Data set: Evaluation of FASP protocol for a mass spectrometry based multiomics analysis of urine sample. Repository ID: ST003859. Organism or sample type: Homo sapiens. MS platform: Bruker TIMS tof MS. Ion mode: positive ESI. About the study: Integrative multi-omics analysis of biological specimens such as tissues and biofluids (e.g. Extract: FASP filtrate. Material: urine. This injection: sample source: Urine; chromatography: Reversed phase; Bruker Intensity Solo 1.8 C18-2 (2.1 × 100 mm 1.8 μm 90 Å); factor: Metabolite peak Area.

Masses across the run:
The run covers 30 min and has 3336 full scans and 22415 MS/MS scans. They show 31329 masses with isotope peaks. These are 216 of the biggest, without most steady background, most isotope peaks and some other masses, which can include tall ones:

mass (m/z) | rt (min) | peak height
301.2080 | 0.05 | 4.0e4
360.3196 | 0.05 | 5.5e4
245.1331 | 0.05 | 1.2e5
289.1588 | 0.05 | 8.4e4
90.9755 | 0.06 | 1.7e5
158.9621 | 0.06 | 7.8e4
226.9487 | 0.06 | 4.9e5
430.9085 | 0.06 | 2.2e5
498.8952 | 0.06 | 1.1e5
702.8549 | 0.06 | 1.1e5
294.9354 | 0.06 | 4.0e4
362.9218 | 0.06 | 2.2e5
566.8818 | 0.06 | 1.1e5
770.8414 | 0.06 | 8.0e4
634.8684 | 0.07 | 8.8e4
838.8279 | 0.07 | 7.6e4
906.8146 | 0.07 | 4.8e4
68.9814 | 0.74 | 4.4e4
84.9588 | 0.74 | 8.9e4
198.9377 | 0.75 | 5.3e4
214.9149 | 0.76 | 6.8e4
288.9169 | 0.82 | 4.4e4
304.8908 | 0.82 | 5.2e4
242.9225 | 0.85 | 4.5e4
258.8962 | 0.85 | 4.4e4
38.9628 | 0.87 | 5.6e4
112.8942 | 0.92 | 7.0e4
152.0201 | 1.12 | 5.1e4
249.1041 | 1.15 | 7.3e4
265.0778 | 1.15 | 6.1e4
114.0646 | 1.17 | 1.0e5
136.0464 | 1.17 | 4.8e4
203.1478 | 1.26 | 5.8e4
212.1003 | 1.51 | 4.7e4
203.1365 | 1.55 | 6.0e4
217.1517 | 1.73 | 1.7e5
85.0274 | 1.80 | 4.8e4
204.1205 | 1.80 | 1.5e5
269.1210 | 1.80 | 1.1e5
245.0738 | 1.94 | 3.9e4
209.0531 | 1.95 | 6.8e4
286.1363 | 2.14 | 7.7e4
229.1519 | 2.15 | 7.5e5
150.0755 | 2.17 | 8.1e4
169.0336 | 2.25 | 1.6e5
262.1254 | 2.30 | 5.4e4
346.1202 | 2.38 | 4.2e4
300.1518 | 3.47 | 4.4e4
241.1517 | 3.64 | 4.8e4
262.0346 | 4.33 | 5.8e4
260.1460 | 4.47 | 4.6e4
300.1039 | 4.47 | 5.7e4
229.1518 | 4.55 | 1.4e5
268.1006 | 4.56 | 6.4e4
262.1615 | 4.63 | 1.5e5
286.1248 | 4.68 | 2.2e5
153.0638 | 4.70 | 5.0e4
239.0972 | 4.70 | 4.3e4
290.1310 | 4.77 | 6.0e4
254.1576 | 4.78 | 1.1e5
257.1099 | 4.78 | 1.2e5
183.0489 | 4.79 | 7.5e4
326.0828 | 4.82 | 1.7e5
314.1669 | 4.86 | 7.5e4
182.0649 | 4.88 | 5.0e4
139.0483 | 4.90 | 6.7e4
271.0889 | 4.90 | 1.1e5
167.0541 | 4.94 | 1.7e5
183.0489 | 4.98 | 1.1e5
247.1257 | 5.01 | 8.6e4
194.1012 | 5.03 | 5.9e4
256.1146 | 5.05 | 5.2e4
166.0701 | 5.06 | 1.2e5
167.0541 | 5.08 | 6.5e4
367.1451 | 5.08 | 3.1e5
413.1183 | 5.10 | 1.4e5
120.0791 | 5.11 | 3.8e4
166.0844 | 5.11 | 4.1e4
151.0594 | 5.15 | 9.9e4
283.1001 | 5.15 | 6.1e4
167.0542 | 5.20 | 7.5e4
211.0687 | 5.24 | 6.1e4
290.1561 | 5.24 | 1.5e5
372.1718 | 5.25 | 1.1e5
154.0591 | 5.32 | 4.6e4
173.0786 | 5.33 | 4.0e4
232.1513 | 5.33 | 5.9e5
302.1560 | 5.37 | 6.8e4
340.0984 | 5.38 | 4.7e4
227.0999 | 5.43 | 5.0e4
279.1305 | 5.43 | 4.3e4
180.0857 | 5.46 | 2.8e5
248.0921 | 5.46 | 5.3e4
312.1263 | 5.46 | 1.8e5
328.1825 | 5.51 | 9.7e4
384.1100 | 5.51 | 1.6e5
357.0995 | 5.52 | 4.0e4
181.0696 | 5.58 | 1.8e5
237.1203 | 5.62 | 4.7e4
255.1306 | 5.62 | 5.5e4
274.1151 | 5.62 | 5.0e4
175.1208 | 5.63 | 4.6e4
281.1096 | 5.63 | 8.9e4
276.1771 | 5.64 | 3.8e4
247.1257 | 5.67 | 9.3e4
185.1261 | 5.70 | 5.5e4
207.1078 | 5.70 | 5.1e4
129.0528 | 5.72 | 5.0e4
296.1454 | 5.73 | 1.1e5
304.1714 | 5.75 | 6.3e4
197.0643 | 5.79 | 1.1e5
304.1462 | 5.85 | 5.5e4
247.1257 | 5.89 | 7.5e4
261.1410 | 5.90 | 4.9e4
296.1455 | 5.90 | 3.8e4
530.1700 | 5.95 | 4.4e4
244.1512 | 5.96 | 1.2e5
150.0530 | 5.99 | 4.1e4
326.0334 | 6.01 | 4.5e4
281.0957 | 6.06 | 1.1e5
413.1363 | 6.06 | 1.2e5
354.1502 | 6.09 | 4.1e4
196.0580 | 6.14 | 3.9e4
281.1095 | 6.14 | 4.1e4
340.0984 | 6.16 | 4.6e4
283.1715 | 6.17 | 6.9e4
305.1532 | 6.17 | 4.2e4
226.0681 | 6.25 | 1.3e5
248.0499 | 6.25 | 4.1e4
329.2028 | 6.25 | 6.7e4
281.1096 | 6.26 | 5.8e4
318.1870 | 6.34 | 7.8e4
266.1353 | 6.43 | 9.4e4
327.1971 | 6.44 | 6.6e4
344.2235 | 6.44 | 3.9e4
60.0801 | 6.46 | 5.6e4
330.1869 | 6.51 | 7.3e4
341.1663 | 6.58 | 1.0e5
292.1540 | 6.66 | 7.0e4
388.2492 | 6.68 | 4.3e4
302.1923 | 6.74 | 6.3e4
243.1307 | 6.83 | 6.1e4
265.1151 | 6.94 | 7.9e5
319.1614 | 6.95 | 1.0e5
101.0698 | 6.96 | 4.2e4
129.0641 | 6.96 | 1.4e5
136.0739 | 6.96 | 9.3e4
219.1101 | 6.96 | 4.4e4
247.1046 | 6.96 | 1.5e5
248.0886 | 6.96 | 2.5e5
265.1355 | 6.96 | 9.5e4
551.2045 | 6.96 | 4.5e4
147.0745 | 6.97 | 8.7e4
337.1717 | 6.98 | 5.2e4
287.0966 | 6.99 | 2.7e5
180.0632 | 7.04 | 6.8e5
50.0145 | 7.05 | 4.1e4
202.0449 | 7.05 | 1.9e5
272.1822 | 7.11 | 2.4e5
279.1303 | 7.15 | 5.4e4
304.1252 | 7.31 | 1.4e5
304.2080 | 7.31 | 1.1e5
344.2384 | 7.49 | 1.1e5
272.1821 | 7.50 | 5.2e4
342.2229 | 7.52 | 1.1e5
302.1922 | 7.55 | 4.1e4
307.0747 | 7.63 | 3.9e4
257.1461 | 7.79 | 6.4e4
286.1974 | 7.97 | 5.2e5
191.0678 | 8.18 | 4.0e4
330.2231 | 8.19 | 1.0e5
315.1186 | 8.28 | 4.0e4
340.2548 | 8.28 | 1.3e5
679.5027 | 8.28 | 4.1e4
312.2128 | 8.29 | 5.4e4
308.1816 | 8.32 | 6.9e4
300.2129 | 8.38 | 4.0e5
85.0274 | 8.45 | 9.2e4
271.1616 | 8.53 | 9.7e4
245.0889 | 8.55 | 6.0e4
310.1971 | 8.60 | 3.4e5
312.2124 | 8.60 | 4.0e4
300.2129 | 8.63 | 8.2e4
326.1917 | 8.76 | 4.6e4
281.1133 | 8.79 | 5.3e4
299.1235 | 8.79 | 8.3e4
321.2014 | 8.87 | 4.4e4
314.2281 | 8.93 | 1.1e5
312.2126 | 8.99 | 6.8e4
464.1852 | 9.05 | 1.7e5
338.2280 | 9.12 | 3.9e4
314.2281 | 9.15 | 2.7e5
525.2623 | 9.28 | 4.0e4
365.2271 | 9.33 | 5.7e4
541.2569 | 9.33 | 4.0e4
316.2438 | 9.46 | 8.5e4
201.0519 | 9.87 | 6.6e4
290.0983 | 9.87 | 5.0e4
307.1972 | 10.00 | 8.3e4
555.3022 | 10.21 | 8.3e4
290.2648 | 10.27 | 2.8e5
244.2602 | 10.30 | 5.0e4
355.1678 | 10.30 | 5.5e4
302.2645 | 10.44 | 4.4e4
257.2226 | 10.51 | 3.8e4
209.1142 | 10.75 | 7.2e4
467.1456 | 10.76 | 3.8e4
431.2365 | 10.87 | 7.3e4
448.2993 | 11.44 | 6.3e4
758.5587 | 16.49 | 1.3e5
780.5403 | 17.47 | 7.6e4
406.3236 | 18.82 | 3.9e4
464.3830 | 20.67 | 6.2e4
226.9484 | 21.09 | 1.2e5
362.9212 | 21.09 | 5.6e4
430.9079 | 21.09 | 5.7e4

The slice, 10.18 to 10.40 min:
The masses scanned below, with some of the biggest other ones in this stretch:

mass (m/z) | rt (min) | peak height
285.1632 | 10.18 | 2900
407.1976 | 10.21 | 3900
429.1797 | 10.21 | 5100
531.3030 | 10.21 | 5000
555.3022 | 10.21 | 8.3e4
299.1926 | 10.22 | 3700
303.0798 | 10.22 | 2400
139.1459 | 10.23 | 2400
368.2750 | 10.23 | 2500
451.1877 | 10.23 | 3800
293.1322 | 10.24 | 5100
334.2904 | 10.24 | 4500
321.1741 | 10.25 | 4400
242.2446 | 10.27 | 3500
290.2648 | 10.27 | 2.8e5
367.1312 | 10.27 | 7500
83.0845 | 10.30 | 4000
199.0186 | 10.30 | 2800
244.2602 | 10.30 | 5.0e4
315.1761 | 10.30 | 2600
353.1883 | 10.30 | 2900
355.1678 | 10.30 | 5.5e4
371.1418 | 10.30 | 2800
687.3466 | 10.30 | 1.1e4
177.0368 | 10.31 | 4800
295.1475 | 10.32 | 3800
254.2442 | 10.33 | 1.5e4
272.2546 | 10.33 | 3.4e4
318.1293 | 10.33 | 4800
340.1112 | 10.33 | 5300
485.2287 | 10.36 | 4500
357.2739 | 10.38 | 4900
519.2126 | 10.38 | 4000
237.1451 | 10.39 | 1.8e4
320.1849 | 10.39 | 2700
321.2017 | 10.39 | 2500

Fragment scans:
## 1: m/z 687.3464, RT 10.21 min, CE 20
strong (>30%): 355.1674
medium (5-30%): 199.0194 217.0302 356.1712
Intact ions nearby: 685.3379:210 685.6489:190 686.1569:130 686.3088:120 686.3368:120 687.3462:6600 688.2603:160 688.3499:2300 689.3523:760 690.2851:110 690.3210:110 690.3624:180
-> Best ion formula, uncertain: C32H56NaO14+. Likely class: Organooxygen compounds.
Peak assignments:
- 217.0302 = C6H10NaO7+
- 199.0194 = C6H8NaO6+

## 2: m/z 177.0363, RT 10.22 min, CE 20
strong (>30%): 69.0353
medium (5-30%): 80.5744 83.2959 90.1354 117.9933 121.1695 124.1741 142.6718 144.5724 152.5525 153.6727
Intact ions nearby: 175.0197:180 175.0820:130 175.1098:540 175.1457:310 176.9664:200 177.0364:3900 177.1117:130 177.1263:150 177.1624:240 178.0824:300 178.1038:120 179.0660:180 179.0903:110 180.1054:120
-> Best ion formula, uncertain: C6H9O6+. This scan alone may not settle the call. Much of the strong signal is not assigned to this ion.

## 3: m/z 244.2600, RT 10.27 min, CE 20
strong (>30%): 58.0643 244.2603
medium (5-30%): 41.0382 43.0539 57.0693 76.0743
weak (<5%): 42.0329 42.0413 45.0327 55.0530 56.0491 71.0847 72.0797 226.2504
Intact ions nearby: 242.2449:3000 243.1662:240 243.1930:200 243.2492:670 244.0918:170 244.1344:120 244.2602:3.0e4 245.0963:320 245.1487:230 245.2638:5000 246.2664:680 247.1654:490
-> The ion is C15H34NO+. This scan alone may not settle the call.
Peak assignments:
- 244.2603 = precursor
- 226.2504 = C15H32N+ (H2O lost)
- 76.0743 = C3H10NO+ (C12H24 lost)
- 72.0797 = C4H10N+ (C11H24O lost)
- 71.0847 = C5H11+ (C10H23NO lost)
- 58.0643 = C3H8N+ (C12H26O lost)
- 57.0693 = C4H9+ (C11H25NO lost)
- 56.0491 = C3H6N+
- 55.0530 = C4H7+
- 45.0327 = C2H5O+ (C13H29N lost)
- 43.0539 = C3H7+
- 42.0329 = C2H4N+
- 41.0382 = C3H5+

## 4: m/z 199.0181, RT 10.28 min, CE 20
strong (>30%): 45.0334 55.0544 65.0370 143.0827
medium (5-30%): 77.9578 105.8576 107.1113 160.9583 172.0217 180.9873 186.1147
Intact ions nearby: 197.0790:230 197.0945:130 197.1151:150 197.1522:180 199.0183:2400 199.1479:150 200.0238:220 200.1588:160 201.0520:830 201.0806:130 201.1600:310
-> Elutes with scan 1, which has this ion among its fragments, so it may be a piece formed before the scan. From this scan alone: Best ion formula, uncertain: C6H8NaO6+. Another ion of the same compound would help confirm this.
Peak assignments:
- 45.0334 = C2H5O+ (C4H3NaO5 lost)

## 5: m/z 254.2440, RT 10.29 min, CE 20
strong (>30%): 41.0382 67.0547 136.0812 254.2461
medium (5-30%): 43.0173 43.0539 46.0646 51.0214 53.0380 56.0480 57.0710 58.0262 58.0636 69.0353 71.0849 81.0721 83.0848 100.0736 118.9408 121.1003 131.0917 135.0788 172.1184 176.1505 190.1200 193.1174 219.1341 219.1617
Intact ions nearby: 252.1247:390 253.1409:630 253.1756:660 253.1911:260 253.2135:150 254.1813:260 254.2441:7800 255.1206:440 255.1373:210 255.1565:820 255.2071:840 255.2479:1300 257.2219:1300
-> The ion is C16H32NO+. This scan alone may not settle the call.
Peak assignments:
- 254.2461 = precursor
- 121.1003 = C9H13+
- 100.0736 = C5H10NO+ (C11H22 lost)
- 83.0848 = C6H11+ (C10H21NO lost)
- 71.0849 = C5H11+ (C11H21NO lost)
- 67.0547 = C5H7+ (C11H25NO lost)
- 58.0636 = C3H8N+ (C13H24O lost)
- 57.0710 = C4H9+ (C12H23NO lost)
- 56.0480 = C3H6N+ (C13H26O lost)
- 53.0380 = C4H5+
- 51.0214 = C4H3+
- 46.0646 = C2H8N+
- 43.0539 = C3H7+
- 43.0173 = C2H3O+
- 41.0382 = C3H5+

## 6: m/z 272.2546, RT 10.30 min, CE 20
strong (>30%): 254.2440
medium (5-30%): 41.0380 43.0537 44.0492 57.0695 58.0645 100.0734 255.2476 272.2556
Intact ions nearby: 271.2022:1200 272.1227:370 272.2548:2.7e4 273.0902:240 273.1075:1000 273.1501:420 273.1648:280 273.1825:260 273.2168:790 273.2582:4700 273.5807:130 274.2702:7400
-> Best ion formula, uncertain: C16H34NO2+.
Peak assignments:
- 272.2556 = precursor
- 254.2440 = C16H32NO+ (H2O lost)
- 100.0734 = C5H10NO+ (C11H24O lost)
- 58.0645 = C3H8N+
- 57.0695 = C4H9+
- 44.0492 = C2H6N+
- 43.0537 = C3H7+
- 41.0380 = C3H5+

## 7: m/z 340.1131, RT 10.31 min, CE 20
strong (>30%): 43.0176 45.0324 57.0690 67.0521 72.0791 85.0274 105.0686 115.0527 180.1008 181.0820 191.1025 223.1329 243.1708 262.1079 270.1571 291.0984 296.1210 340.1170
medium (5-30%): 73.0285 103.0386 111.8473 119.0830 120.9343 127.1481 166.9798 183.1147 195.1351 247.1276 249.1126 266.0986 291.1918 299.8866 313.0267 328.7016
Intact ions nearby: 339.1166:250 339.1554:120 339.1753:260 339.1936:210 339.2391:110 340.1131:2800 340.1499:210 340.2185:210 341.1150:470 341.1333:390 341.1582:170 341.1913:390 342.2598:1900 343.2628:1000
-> The ion is C17H19NNaO5+. Another ion of the same compound would help confirm this.
Peak assignments:
- 340.1170 = precursor
- 296.1210 = C16H19NNaO3+ (CO2 lost)
- 262.1079 = C14H16NO4+ (C3H3NaO lost)
- 249.1126 = C14H17O4+ (C3H2NNaO lost)
- 181.0820 = C8H14NaO3+ (C9H5NO2 lost)
- 180.1008 = C10H14NO2+ (C7H5NaO3 lost)
- 103.0386 = C4H7O3+
- 73.0285 = C3H5O2+
- 72.0791 = C4H10N+
- 57.0690 = C4H9+
- 45.0324 = C2H5O+
- 43.0176 = C2H3O+

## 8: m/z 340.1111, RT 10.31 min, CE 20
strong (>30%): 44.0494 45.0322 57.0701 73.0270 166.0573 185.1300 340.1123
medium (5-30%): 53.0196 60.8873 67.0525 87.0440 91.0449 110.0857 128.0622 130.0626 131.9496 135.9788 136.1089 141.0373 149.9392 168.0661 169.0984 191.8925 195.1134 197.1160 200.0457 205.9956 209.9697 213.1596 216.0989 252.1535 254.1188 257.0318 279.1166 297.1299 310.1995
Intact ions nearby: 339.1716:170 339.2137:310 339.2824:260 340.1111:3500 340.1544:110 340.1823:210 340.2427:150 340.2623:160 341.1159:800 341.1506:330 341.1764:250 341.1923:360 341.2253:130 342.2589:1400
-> Best ion formula, uncertain: C17H19NNaO5+. Another ion of the same compound would help confirm this.
Peak assignments:
- 340.1123 = precursor
- 254.1188 = C16H16NO2+ (CH3NaO3 lost)
- 197.1160 = C11H17O3+ (C6H2NNaO2 lost)
- 168.0661 = C8H10NO3+ (C9H9NaO2 lost)
- 87.0440 = C4H7O2+
- 73.0270 = C3H5O2+
- 57.0701 = C4H9+
- 45.0322 = C2H5O+
- 44.0494 = C2H6N+

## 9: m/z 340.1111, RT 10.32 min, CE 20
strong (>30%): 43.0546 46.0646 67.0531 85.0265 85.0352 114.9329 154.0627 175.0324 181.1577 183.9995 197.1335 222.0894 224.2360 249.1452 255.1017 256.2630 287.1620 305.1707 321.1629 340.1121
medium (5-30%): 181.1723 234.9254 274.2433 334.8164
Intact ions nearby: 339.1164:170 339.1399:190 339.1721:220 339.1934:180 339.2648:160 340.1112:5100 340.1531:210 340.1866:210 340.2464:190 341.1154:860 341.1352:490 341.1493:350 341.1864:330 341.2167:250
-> The ion is C17H19NNaO5+. Another ion of the same compound would help confirm this.

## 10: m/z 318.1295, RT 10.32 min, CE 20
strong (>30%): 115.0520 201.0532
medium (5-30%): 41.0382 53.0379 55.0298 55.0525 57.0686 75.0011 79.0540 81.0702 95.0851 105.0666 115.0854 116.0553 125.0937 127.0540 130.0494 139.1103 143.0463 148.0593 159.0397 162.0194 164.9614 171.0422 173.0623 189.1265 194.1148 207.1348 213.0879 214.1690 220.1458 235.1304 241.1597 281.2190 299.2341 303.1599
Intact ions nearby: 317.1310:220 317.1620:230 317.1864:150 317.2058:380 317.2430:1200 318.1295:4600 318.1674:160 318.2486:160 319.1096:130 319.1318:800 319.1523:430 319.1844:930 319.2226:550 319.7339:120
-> Best ion formula, uncertain: C17H20NO5+.
Peak assignments:
- 235.1304 = C14H19O3+ (C3HNO2 lost)
- 213.0879 = C14H13O2+ (C3H7NO3 lost)
- 201.0532 = C12H9O3+ (C5H11NO2 lost)
- 194.1148 = C11H16NO2+ (C6H4O3 lost)
- 189.1265 = C13H17O+ (C4H3NO4 lost)
- 171.0422 = C11H7O2+ (C6H13NO3 lost)
- 148.0593 = C5H10NO4+ (C12H10O lost)
- 139.1103 = C9H15O+ (C8H5NO4 lost)
- 130.0494 = C5H8NO3+ (C12H12O2 lost)
- 127.0540 = C10H7+ (C7H13NO5 lost)
- 125.0937 = C8H13O+ (C9H7NO4 lost)
- 115.0520 = C9H7+
- 95.0851 = C7H11+
- 81.0702 = C6H9+
- 79.0540 = C6H7+
- 57.0686 = C4H9+
- 55.0525 = C4H7+
- 53.0379 = C4H5+
- 41.0382 = C3H5+
Structure candidates for C17H19NO5 [M+H]+, most likely first:
- CC(C)C(NC(=O)C=CC=Cc1ccc2c(c1)OCO2)C(=O)O (14%)
- not listed (86%)

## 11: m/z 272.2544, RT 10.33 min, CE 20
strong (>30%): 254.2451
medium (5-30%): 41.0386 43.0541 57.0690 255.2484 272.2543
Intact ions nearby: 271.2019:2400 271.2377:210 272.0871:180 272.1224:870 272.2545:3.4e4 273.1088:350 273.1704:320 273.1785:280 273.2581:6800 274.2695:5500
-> Best ion formula, uncertain: C16H34NO2+.
Peak assignments:
- 272.2543 = precursor
- 254.2451 = C16H32NO+ (H2O lost)
- 57.0690 = C4H9+
- 43.0541 = C3H7+
- 41.0386 = C3H5+

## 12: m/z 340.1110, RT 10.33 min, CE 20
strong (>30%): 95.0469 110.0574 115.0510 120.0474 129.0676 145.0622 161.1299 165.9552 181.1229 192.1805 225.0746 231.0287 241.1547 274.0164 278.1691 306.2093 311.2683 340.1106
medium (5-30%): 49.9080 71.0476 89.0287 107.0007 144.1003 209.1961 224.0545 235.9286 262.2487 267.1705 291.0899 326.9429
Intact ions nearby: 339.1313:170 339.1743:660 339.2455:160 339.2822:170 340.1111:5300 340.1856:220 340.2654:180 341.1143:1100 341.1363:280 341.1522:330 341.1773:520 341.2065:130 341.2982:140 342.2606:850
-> The ion is C17H19NNaO5+. Another ion of the same compound would help confirm this.
Peak assignments:
- 340.1106 = precursor
- 231.0287 = C12H7O5+ (C5H12NNa lost)
- 224.0545 = C10H10NO5+ (C7H9Na lost)
- 181.1229 = C11H17O2+ (C6H2NNaO3 lost)
- 144.1003 = C7H14NO2+ (C10H5NaO3 lost)
- 110.0574 = C4H9NNaO+
- 71.0476 = C4H7O+

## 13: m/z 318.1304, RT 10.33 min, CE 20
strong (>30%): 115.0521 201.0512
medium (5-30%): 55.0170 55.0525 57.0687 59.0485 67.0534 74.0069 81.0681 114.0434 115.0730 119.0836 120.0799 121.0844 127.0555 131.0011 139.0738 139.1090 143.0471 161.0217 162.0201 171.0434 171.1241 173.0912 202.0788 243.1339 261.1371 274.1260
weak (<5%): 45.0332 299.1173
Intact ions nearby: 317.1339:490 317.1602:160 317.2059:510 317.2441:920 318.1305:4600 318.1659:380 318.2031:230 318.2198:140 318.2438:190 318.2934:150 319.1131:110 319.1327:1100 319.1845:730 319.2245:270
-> Best ion formula, uncertain: C17H20NO5+.
Peak assignments:
- 243.1339 = C16H19O2+ (CHNO3 lost)
- 201.0512 = C12H9O3+ (C5H11NO2 lost)
- 171.0434 = C11H7O2+ (C6H13NO3 lost)
- 161.0217 = C9H5O3+ (C8H15NO2 lost)
- 143.0471 = C10H7O+ (C7H13NO4 lost)
- 139.0738 = C8H11O2+ (C9H9NO3 lost)
- 121.0844 = C5H13O3+ (C12H7NO2 lost)
- 120.0799 = C8H10N+ (C9H10O5 lost)
- 119.0836 = C9H11+ (C8H9NO5 lost)
- 115.0730 = C6H11O2+
- 115.0521 = C9H7+
- 81.0681 = C6H9+
- 67.0534 = C5H7+
- 59.0485 = C3H7O+
- 57.0687 = C4H9+
- 55.0525 = C4H7+
- 55.0170 = C3H3O+
- 45.0332 = C2H5O+

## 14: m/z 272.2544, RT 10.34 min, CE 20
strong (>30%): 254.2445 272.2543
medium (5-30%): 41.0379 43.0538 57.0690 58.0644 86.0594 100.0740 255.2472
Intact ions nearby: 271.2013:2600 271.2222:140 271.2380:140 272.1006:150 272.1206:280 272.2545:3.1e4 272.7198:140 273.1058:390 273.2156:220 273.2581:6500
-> Best ion formula, uncertain: C16H34NO2+.
Peak assignments:
- 272.2543 = precursor
- 254.2445 = C16H32NO+ (H2O lost)
- 100.0740 = C5H10NO+ (C11H24O lost)
- 86.0594 = C4H8NO+ (C12H26O lost)
- 58.0644 = C3H8N+
- 57.0690 = C4H9+
- 43.0538 = C3H7+
- 41.0379 = C3H5+

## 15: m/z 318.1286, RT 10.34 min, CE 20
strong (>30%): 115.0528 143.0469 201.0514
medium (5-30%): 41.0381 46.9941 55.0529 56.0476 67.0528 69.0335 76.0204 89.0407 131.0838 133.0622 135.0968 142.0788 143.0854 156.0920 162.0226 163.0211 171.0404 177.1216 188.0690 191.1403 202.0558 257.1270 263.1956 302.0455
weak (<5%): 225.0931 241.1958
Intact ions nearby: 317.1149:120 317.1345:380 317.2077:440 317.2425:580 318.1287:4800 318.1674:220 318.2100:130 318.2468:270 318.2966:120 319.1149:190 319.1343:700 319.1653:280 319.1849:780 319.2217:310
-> The ion is C17H20NO5+. This scan alone may not settle the call.
Peak assignments:
- 201.0514 = C12H9O3+ (C5H11NO2 lost)
- 188.0690 = C11H10NO2+ (C6H10O3 lost)
- 143.0854 = C11H11+ (C6H9NO5 lost)
- 143.0469 = C10H7O+ (C7H13NO4 lost)
- 131.0838 = C10H11+ (C7H9NO5 lost)
- 115.0528 = C9H7+
- 69.0335 = C4H5O+
- 67.0528 = C5H7+
- 56.0476 = C3H6N+
- 55.0529 = C4H7+
- 41.0381 = C3H5+

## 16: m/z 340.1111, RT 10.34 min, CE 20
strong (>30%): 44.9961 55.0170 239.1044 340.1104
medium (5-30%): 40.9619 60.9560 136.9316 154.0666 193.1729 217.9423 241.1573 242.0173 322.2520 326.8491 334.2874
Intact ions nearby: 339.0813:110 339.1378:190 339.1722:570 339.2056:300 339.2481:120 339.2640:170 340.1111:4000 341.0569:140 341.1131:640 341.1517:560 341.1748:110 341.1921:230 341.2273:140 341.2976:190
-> Best ion formula, uncertain: C17H19NNaO5+. Another ion of the same compound would help confirm this.

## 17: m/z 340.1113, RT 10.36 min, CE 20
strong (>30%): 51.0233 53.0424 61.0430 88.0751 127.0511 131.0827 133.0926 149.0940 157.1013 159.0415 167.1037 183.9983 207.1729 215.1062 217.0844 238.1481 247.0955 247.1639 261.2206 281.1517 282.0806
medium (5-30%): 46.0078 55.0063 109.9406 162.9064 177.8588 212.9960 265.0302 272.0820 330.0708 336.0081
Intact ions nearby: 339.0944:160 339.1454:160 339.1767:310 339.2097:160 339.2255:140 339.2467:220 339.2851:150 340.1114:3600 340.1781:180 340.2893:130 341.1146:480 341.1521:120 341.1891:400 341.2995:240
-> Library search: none. No formula scored well. Low-mass fragments fit 88.0751 C4H10NO+, 51.0233 C4H3+.

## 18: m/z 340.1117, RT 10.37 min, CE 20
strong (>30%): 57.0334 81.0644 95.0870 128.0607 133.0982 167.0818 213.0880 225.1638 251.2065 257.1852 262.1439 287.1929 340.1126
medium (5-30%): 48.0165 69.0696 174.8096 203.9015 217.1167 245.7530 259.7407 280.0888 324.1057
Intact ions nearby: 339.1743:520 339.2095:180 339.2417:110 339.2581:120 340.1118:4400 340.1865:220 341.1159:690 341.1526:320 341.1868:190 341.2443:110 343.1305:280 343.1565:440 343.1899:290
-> Best ion formula, uncertain: C17H19NNaO5+. Another ion of the same compound would help confirm this.

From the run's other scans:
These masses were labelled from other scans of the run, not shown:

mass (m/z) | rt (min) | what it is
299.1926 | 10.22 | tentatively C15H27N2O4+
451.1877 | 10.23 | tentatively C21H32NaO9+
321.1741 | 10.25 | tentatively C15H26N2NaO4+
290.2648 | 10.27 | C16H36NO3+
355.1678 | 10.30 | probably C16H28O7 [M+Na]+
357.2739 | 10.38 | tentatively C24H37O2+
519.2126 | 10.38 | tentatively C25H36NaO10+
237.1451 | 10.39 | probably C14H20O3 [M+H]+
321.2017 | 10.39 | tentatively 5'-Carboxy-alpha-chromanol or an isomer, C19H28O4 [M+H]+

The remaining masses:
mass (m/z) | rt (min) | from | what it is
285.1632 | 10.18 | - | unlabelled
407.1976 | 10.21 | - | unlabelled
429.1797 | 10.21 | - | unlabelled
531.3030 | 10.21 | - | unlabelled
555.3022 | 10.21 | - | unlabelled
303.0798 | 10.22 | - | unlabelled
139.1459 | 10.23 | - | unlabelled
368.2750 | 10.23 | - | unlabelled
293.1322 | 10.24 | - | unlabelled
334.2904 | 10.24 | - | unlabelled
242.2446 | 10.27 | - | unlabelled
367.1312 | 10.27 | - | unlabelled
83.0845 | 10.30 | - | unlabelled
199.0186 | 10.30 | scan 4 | tentatively C6H8NaO6+
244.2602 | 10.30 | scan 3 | probably C15H34NO+
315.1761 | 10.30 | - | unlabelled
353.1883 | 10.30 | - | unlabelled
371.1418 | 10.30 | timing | probably [M+K]+ of the molecule that gives 355.1678 (C16H28O7)
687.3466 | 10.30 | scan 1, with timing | probably [2M+Na]+ of the molecule that gives 355.1678 (C16H28O7)
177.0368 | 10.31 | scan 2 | tentatively C6H9O6+ (the spectrum may be mixed)
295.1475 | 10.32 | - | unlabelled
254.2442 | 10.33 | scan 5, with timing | C16H32NO+, probably an in-source fragment of the molecule that gives 272.2546 (tentatively C16H34NO2+)
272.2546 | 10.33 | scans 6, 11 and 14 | tentatively C16H34NO2+
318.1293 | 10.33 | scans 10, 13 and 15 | tentatively C17H20NO5+
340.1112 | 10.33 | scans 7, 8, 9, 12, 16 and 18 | probably C17H19NNaO5+
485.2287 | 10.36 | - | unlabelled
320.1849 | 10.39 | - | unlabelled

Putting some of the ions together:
- At 10.30 min, 3 masses probably come from one molecule, C16H28O7: 355.1678 [M+Na]+, 371.1418 [M+K]+ and 687.3466 [2M+Na]+.